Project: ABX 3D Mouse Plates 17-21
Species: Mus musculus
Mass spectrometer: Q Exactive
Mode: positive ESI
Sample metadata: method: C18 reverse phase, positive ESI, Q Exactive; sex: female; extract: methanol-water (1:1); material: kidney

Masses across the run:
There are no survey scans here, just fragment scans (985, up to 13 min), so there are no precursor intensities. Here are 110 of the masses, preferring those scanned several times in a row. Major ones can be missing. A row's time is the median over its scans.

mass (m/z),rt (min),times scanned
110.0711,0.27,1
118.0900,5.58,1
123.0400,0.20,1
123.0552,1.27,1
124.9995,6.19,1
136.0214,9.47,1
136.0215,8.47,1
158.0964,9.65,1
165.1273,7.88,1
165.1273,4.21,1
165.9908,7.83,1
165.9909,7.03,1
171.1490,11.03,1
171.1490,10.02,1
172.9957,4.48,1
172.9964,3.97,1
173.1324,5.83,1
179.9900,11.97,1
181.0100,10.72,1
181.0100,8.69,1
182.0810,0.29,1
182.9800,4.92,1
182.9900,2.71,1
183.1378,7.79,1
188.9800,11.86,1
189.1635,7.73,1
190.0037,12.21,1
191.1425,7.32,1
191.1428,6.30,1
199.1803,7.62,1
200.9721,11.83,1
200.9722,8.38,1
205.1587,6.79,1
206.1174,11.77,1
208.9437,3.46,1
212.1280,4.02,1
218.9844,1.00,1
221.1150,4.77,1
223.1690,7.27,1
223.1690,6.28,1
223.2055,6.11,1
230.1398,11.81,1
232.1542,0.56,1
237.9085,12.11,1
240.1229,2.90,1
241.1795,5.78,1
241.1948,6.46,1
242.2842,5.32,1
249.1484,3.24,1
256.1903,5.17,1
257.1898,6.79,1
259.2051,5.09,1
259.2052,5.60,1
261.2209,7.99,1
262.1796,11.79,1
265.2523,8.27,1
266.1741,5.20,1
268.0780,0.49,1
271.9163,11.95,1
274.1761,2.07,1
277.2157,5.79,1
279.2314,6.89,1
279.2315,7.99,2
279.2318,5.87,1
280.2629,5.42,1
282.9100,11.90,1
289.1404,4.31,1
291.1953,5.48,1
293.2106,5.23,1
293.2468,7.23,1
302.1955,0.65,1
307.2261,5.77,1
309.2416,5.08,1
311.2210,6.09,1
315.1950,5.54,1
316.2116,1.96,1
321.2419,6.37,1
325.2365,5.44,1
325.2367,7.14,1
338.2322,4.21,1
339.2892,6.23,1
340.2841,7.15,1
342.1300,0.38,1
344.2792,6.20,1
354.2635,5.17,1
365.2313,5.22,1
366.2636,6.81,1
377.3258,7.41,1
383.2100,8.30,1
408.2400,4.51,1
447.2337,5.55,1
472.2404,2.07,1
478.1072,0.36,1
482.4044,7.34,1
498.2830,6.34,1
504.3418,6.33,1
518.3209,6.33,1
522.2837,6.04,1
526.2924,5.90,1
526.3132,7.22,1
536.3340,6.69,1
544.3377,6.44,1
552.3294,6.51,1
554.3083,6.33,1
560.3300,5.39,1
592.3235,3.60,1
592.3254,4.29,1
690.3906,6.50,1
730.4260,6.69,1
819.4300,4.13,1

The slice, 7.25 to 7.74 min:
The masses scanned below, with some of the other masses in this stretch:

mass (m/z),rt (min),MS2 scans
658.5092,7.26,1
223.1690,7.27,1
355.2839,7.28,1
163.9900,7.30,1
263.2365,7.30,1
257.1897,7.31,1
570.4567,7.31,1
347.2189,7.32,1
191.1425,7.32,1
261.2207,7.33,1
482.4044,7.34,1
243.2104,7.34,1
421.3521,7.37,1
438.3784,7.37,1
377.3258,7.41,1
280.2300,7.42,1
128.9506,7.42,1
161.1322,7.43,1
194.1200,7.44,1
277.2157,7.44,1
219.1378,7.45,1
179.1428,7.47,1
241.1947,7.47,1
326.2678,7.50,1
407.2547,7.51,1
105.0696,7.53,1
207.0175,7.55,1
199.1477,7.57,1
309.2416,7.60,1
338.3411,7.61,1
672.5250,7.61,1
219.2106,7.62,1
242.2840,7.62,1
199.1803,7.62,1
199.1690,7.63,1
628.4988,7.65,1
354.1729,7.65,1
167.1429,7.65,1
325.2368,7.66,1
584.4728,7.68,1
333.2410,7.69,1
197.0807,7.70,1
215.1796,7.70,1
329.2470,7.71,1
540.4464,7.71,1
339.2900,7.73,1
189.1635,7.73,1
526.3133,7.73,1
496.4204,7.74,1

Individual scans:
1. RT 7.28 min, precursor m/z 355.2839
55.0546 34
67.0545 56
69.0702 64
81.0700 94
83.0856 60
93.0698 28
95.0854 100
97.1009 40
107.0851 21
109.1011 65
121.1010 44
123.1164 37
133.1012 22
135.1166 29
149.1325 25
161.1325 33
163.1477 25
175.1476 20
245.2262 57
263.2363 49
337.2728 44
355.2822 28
Ion C21H39O4+, likely [M+H]+ of C21H38O4; structure open. Likely class: Fatty Acyls.
Peaks:
55.0546 C4H7+
67.0545 C5H7+
69.0702 C5H9+
81.0700 C6H9+
83.0856 C6H11+
93.0698 C7H9+
95.0854 C7H11+
97.1009 C7H13+
107.0851 C8H11+
109.1011 C8H13+
121.1010 C9H13+
123.1164 C9H15+
133.1012 C10H13+
135.1166 C10H15+
149.1325 C11H17+
161.1325 C12H17+
163.1477 C12H19+
175.1476 C13H19+
245.2262 C18H29+
263.2363 C18H31O+ (loss of C3H8O3)
337.2728 C21H37O3+ (loss of H2O)
355.2822 precursor

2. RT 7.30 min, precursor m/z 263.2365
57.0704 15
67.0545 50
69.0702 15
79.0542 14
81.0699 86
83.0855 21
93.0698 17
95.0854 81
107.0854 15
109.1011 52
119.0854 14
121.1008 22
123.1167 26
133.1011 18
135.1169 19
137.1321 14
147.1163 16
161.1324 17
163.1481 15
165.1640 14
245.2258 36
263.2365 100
The ion is C18H31O+. Likely class: Fatty Acyls.
Peaks:
57.0704 C4H9+
67.0545 C5H7+
69.0702 C5H9+
79.0542 C6H7+
81.0699 C6H9+
83.0855 C6H11+
93.0698 C7H9+
95.0854 C7H11+
107.0854 C8H11+
109.1011 C8H13+
119.0854 C9H11+
121.1008 C9H13+
123.1167 C9H15+
133.1011 C10H13+
135.1169 C10H15+
137.1321 C10H17+
147.1163 C11H15+
161.1324 C12H17+
163.1481 C12H19+
165.1640 C12H21+ (loss of C6H10O)
245.2258 C18H29+ (loss of H2O)
263.2365 precursor

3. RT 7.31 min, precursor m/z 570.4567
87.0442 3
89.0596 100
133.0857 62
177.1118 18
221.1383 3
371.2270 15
Ion C29H64NO9+, likely [M+NH4]+ of C29H60O9; structure open. Likely class: Organooxygen compounds.
Peaks:
89.0596 C4H9O2+
133.0857 C6H13O3+
177.1118 C8H17O4+
371.2270 C16H35O9+
Ranked candidates for C29H60O9 [M+NH4]+:
CCCCCCCCCCCC(C)OCCOCCOCCOCCOCCOCCOCCOCCO: 0.26
CCCCCCCCCCCCCOCCOCCOCCOCCOCCOCCOCCOCCO: 0.14
CCCCCCCCCCC(CC)OCCOCCOCCOCCOCCOCCOCCOCCO (in silico): 0.04
CCCCCCC(CCCCCC)OCCOCCOCCOCCOCCOCCOCCOCCO (in silico): 0.03
other: 0.53

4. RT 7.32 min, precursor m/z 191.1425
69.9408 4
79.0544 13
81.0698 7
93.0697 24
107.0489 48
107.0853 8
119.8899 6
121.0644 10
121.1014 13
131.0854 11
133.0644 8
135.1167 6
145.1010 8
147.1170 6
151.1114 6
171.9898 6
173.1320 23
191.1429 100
The ion is C13H19O+.
Peaks:
79.0544 C6H7+
81.0698 C6H9+
93.0697 C7H9+ (loss of C6H10O)
107.0489 C7H7O+ (loss of C6H12)
107.0853 C8H11+ (loss of C5H8O)
121.0644 C8H9O+ (loss of C5H10)
121.1014 C9H13+ (loss of C4H6O)
131.0854 C10H11+ (loss of C3H8O)
133.0644 C9H9O+ (loss of C4H10)
135.1167 C10H15+ (loss of C3H4O)
145.1010 C11H13+ (loss of C2H6O)
147.1170 C11H15+ (loss of C2H4O)
151.1114 C10H15O+ (loss of C3H4)
173.1320 C13H17+ (loss of H2O)
191.1429 precursor

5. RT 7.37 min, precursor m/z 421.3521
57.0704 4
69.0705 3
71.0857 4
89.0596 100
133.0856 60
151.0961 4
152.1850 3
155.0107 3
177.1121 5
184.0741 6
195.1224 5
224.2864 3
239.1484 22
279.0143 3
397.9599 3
Ion C23H49O6+, likely [M+H]+ of C23H48O6; structure open.
Peaks:
71.0857 C5H11+
195.1224 C8H19O5+
239.1484 C10H23O6+
Ranked candidates for C23H48O6 [M+H]+:
2-[2-[2-[2-(2-tridecoxyethoxy)ethoxy]ethoxy]ethoxy]ethanol, CCCCCCCCCCCCCOCCOCCOCCOCCOCCO: 0.16
CCCCCCCCCCCC(C)OCCOCCOCCOCCOCCO (in silico): 0.08
other: 0.76

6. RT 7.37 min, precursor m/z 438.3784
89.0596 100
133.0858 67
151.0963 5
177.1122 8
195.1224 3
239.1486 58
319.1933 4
Elutes with scan 5, and the two masses fit one molecule, C23H48O6, as [M+H]+ there and [M+NH4]+ here. So this ion is probably C23H52NO6+.
Peaks:
151.0963 C6H15O4+
239.1486 C10H23O6+
Ranked candidates for C23H48O6 [M+NH4]+:
2-[2-[2-[2-(2-tridecoxyethoxy)ethoxy]ethoxy]ethoxy]ethanol, CCCCCCCCCCCCCOCCOCCOCCOCCOCCO: 0.14
CCCCCCCCCCCC(C)OCCOCCOCCOCCOCCO (in silico): 0.09
CCCCCCCC(CCCCC)OCCOCCOCCOCCOCCO: 0.03
other: 0.74

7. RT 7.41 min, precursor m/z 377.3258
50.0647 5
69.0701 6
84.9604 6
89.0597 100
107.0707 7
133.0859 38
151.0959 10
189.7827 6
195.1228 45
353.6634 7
Ion C21H45O5+, likely [M+H]+ of C21H44O5; structure open. Likely class: Organooxygen compounds.
Peaks:
69.0701 C5H9+
107.0707 C4H11O3+
151.0959 C6H15O4+
195.1228 C8H19O5+
Ranked candidates for C21H44O5 [M+H]+:
2-[2-[2-(2-tridecoxyethoxy)ethoxy]ethoxy]ethanol, CCCCCCCCCCCCCOCCOCCOCCOCCO: 0.46
2-[2-[2-[2-(11-methyldodecoxy)ethoxy]ethoxy]ethoxy]ethanol, CC(C)CCCCCCCCCCOCCOCCOCCOCCO: 0.03
other: 0.51

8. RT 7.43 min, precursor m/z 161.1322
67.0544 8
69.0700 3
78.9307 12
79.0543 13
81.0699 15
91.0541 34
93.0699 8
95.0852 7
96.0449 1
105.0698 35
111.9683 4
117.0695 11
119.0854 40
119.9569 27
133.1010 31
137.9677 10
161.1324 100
The ion is C12H17+.
Peaks:
67.0544 C5H7+ (loss of C7H10)
69.0700 C5H9+ (loss of C7H8)
79.0543 C6H7+ (loss of C6H10)
81.0699 C6H9+ (loss of C6H8)
91.0541 C7H7+ (loss of C5H10)
93.0699 C7H9+ (loss of C5H8)
95.0852 C7H11+ (loss of C5H6)
105.0698 C8H9+ (loss of C4H8)
117.0695 C9H9+ (loss of C3H8)
119.0854 C9H11+ (loss of C3H6)
133.1010 C10H13+ (loss of C2H4)
161.1324 precursor

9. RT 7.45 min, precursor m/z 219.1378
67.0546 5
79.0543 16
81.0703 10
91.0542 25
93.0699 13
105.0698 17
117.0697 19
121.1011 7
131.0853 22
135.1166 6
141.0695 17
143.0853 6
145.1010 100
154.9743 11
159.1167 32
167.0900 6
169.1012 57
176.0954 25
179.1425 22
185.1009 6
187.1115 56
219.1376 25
The ion is C14H19O2+.
Peaks:
67.0546 C5H7+
79.0543 C6H7+
81.0703 C6H9+
91.0542 C7H7+
93.0699 C7H9+
105.0698 C8H9+
117.0697 C9H9+
121.1011 C9H13+ (loss of C5H6O2)
131.0853 C10H11+ (loss of C4H8O2)
135.1166 C10H15+ (loss of C4H4O2)
141.0695 C11H9+
143.0853 C11H11+ (loss of C3H8O2)
145.1010 C11H13+ (loss of C3H6O2)
159.1167 C12H15+ (loss of C2H4O2)
169.1012 C13H13+
187.1115 C13H15O+ (loss of CH4O)
219.1376 precursor

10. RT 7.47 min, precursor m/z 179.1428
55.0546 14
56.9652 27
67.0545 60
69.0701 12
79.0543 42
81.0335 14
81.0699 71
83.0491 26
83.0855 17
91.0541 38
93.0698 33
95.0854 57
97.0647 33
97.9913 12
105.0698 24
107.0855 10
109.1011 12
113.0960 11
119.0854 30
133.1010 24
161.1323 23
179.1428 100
The ion is C12H19O+.
Peaks:
55.0546 C4H7+
67.0545 C5H7+
69.0701 C5H9+
79.0543 C6H7+
81.0335 C5H5O+ (loss of C7H14)
81.0699 C6H9+ (loss of C6H10O)
83.0491 C5H7O+ (loss of C7H12)
83.0855 C6H11+ (loss of C6H8O)
91.0541 C7H7+ (loss of C5H12O)
93.0698 C7H9+ (loss of C5H10O)
95.0854 C7H11+ (loss of C5H8O)
97.0647 C6H9O+ (loss of C6H10)
105.0698 C8H9+ (loss of C4H10O)
107.0855 C8H11+ (loss of C4H8O)
109.1011 C8H13+ (loss of C4H6O)
113.0960 C7H13O+ (loss of C5H6)
119.0854 C9H11+ (loss of C3H8O)
133.1010 C10H13+ (loss of C2H6O)
161.1323 C12H17+ (loss of H2O)
179.1428 precursor

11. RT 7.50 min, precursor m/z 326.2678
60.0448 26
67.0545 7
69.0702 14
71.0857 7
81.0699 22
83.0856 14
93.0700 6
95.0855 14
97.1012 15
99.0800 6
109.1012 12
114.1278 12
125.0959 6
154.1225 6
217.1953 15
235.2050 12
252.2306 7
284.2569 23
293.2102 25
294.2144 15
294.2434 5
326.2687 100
The ion is C19H36NO3+.
Peaks:
60.0448 C2H6NO+
67.0545 C5H7+
69.0702 C5H9+
71.0857 C5H11+
81.0699 C6H9+
83.0856 C6H11+
93.0700 C7H9+
95.0855 C7H11+
97.1012 C7H13+
99.0800 C6H11O+
109.1012 C8H13+
114.1278 C7H16N+
125.0959 C8H13O+
154.1225 C9H16NO+
217.1953 C16H25+
235.2050 C16H27O+ (loss of C3H9NO2)
294.2434 C18H32NO2+ (loss of CH4O)
326.2687 precursor

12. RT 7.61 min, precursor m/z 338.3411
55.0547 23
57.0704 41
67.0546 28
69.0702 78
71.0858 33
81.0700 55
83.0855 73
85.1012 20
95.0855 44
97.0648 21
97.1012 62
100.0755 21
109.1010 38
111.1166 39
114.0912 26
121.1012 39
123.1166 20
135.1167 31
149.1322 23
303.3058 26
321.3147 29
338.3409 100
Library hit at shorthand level: FA 22:1 amide | C22H43NO | [M+H]+. Compound class: fatty acid amide.
Peaks:
55.0547 C4H7+
57.0704 C4H9+
67.0546 C5H7+
69.0702 C5H9+
71.0858 C5H11+
81.0700 C6H9+
83.0855 C6H11+
85.1012 C6H13+
95.0855 C7H11+
97.0648 C6H9O+
97.1012 C7H13+
100.0755 C5H10NO+
109.1010 C8H13+
111.1166 C8H15+
114.0912 C6H12NO+
121.1012 C9H13+
123.1166 C9H15+
135.1167 C10H15+
149.1322 C11H17+
321.3147 C22H41O+ (loss of NH3)
338.3409 precursor

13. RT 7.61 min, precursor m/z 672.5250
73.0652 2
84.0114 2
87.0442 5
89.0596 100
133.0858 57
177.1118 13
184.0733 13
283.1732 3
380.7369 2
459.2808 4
Ion C34H74NO11+, likely [M+NH4]+ of C34H70O11; structure open. Likely class: Organooxygen compounds.
Peaks:
87.0442 C4H7O2+
89.0596 C4H9O2+
133.0858 C6H13O3+
177.1118 C8H17O4+
459.2808 C20H43O11+
Ranked candidates for C34H70O11 [M+NH4]+:
CCCCCCCCCCCCCCOCCOCCOCCOCCOCCOCCOCCOCCOCCOCCO: 0.28
CCCCCCCCCCCCC(C)OCCOCCOCCOCCOCCOCCOCCOCCOCCOCCO (in silico): 0.05
other: 0.67

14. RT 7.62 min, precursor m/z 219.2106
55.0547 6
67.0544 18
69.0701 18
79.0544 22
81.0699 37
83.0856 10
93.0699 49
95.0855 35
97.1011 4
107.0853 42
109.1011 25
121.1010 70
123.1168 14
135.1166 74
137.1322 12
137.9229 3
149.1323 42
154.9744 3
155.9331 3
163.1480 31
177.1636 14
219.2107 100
The ion is C16H27+.
Peaks:
55.0547 C4H7+
67.0544 C5H7+
69.0701 C5H9+
79.0544 C6H7+
81.0699 C6H9+
83.0856 C6H11+
93.0699 C7H9+
95.0855 C7H11+
97.1011 C7H13+
107.0853 C8H11+
109.1011 C8H13+
121.1010 C9H13+ (loss of C7H14)
123.1168 C9H15+ (loss of C7H12)
135.1166 C10H15+ (loss of C6H12)
137.1322 C10H17+ (loss of C6H10)
149.1323 C11H17+ (loss of C5H10)
163.1480 C12H19+ (loss of C4H8)
177.1636 C13H21+ (loss of C3H6)
219.2107 precursor

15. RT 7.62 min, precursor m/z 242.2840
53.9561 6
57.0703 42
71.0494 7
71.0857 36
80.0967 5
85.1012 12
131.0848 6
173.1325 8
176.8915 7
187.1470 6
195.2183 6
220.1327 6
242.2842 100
The ion is C16H36N+. Likely class: Organonitrogen compounds.
Peaks:
57.0703 C4H9+
71.0857 C5H11+
85.1012 C6H13+
242.2842 precursor

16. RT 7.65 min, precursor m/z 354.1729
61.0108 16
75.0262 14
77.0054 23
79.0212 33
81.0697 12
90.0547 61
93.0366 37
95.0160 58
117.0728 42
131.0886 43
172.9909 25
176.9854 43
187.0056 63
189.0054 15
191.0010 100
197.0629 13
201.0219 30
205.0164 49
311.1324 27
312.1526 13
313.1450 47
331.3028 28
By mass alone: 90.0547 C3H8NO2+, 81.0697 C6H9+.

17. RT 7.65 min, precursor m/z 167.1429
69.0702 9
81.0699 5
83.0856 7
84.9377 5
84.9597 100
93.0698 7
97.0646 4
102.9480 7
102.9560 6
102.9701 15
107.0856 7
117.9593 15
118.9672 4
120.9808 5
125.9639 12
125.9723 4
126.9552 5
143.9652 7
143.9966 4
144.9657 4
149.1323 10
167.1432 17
The ion is C11H19O+. Some main peaks are unassigned, so the spectrum may be mixed.

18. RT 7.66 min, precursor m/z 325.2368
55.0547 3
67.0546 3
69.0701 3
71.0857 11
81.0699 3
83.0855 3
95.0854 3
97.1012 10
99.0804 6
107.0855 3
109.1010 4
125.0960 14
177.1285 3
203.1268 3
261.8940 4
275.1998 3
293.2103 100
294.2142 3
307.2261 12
Tentatively the lipid FA 18:3;O2 methyl ester (C19H32O4, [M+H]+).
Peaks:
71.0857 C5H11+
97.1012 C7H13+
99.0804 C6H11O+
125.0960 C8H13O+
293.2103 C18H29O3+ (loss of CH4O)
307.2261 C19H31O3+ (loss of H2O)

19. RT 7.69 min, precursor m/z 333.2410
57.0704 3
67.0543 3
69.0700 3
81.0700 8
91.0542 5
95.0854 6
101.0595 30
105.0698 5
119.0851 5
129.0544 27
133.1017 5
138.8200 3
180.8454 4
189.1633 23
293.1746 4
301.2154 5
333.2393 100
Ion formula probably C19H34NaO3+. Another ion of the same compound would help confirm this.
Peaks:
57.0704 C4H9+
67.0543 C5H7+
69.0700 C5H9+
81.0700 C6H9+
91.0542 C7H7+
95.0854 C7H11+
101.0595 C5H9O2+
105.0698 C8H9+
119.0851 C9H11+
129.0544 C6H9O3+
133.1017 C10H13+
189.1633 C14H21+
333.2393 precursor

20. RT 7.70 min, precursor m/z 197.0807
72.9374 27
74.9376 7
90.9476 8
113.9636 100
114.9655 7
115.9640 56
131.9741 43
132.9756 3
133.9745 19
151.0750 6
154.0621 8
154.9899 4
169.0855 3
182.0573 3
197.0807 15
Ion formula probably C10H13O4+. This spectrum alone may not be enough to confirm it. Some main peaks are unassigned, so the spectrum may be mixed.

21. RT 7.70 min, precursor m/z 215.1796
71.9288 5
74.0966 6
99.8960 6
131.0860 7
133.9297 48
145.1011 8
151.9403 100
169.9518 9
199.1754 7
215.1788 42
The ion is C16H23+. A better scan would help confirm this. Some main peaks are unassigned, so the spectrum may be mixed.

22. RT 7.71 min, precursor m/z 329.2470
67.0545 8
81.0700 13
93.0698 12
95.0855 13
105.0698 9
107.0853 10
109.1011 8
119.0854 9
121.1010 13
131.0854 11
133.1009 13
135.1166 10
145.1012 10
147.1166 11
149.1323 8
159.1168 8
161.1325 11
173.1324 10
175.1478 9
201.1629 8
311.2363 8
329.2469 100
The ion is C22H33O2+. Likely class: Fatty Acyls.
Peaks:
67.0545 C5H7+
81.0700 C6H9+
93.0698 C7H9+
95.0855 C7H11+
105.0698 C8H9+
107.0853 C8H11+
109.1011 C8H13+
119.0854 C9H11+
121.1010 C9H13+
131.0854 C10H11+
133.1009 C10H13+
135.1166 C10H15+
145.1012 C11H13+
147.1166 C11H15+
149.1323 C11H17+
159.1168 C12H15+
161.1325 C12H17+
173.1324 C13H17+
175.1478 C13H19+
201.1629 C15H21+
311.2363 C22H31O+ (loss of H2O)
329.2469 precursor

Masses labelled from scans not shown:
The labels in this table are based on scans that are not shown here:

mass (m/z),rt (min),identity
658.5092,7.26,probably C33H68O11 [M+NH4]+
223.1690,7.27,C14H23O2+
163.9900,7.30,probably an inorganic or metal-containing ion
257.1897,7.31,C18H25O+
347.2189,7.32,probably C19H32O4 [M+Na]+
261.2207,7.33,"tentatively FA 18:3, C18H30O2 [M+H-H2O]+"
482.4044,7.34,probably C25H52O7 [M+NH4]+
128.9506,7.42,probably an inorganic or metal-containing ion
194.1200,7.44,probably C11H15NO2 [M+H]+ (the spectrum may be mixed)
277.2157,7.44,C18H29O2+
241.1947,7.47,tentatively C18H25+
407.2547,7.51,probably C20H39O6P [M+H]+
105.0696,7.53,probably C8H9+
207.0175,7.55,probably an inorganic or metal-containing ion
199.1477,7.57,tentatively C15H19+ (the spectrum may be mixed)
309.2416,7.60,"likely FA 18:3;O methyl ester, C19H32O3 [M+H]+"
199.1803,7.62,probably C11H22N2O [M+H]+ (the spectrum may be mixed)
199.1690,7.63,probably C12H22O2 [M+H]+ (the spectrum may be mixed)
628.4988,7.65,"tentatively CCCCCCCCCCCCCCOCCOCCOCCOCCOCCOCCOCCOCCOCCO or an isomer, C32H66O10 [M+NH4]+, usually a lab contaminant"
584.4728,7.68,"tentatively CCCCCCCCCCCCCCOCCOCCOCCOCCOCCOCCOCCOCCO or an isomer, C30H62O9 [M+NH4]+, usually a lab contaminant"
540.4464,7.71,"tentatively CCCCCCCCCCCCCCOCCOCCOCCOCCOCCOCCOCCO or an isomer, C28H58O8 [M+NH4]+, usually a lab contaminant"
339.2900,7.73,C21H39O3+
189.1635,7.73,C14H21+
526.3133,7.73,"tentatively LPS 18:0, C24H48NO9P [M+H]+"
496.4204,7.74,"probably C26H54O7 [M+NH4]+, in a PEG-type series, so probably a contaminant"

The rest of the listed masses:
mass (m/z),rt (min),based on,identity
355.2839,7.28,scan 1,probably C21H38O4 [M+H]+
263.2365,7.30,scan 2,C18H31O+
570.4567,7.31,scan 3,probably C29H60O9 [M+NH4]+
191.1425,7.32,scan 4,C13H19O+
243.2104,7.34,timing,probably [M+H-2H2O]+ of the molecule that gives 261.2207 (tentatively FA 18:3)
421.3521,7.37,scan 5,probably C23H48O6 [M+H]+
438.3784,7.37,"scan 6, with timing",probably [M+NH4]+ of the molecule that gives 421.3521 (C23H48O6)
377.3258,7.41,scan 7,probably C21H44O5 [M+H]+
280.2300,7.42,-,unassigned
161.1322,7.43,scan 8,C12H17+
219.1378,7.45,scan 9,C14H19O2+
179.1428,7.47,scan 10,C12H19O+
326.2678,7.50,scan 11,C19H36NO3+
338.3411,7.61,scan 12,"putatively FA 22:1 amide, C22H43NO [M+H]+, usually a lab contaminant"
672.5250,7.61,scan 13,"probably C34H70O11 [M+NH4]+, in a PEG-type series, so probably a contaminant"
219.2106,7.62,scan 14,C16H27+
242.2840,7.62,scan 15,C16H36N+
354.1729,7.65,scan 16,unassigned
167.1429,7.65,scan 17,probably C11H19O+ (the spectrum may be mixed)
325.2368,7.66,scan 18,"tentatively FA 18:3;O2 methyl ester, C19H32O4 [M+H]+"
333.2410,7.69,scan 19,tentatively C19H34NaO3+
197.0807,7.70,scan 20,tentatively C10H13O4+ (the spectrum may be mixed)
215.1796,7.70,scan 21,probably C16H23+ (the spectrum may be mixed)
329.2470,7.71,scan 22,C22H33O2+

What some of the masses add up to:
- At 7.33 min, 2 masses probably come from one molecule, tentatively FA 18:3 (C18H30O2): 261.2207 [M+H-H2O]+ and 243.2104 [M+H-2H2O]+.
- At 7.37 min, 2 masses probably come from one molecule, C23H48O6: 421.3521 [M+H]+ and 438.3784 [M+NH4]+.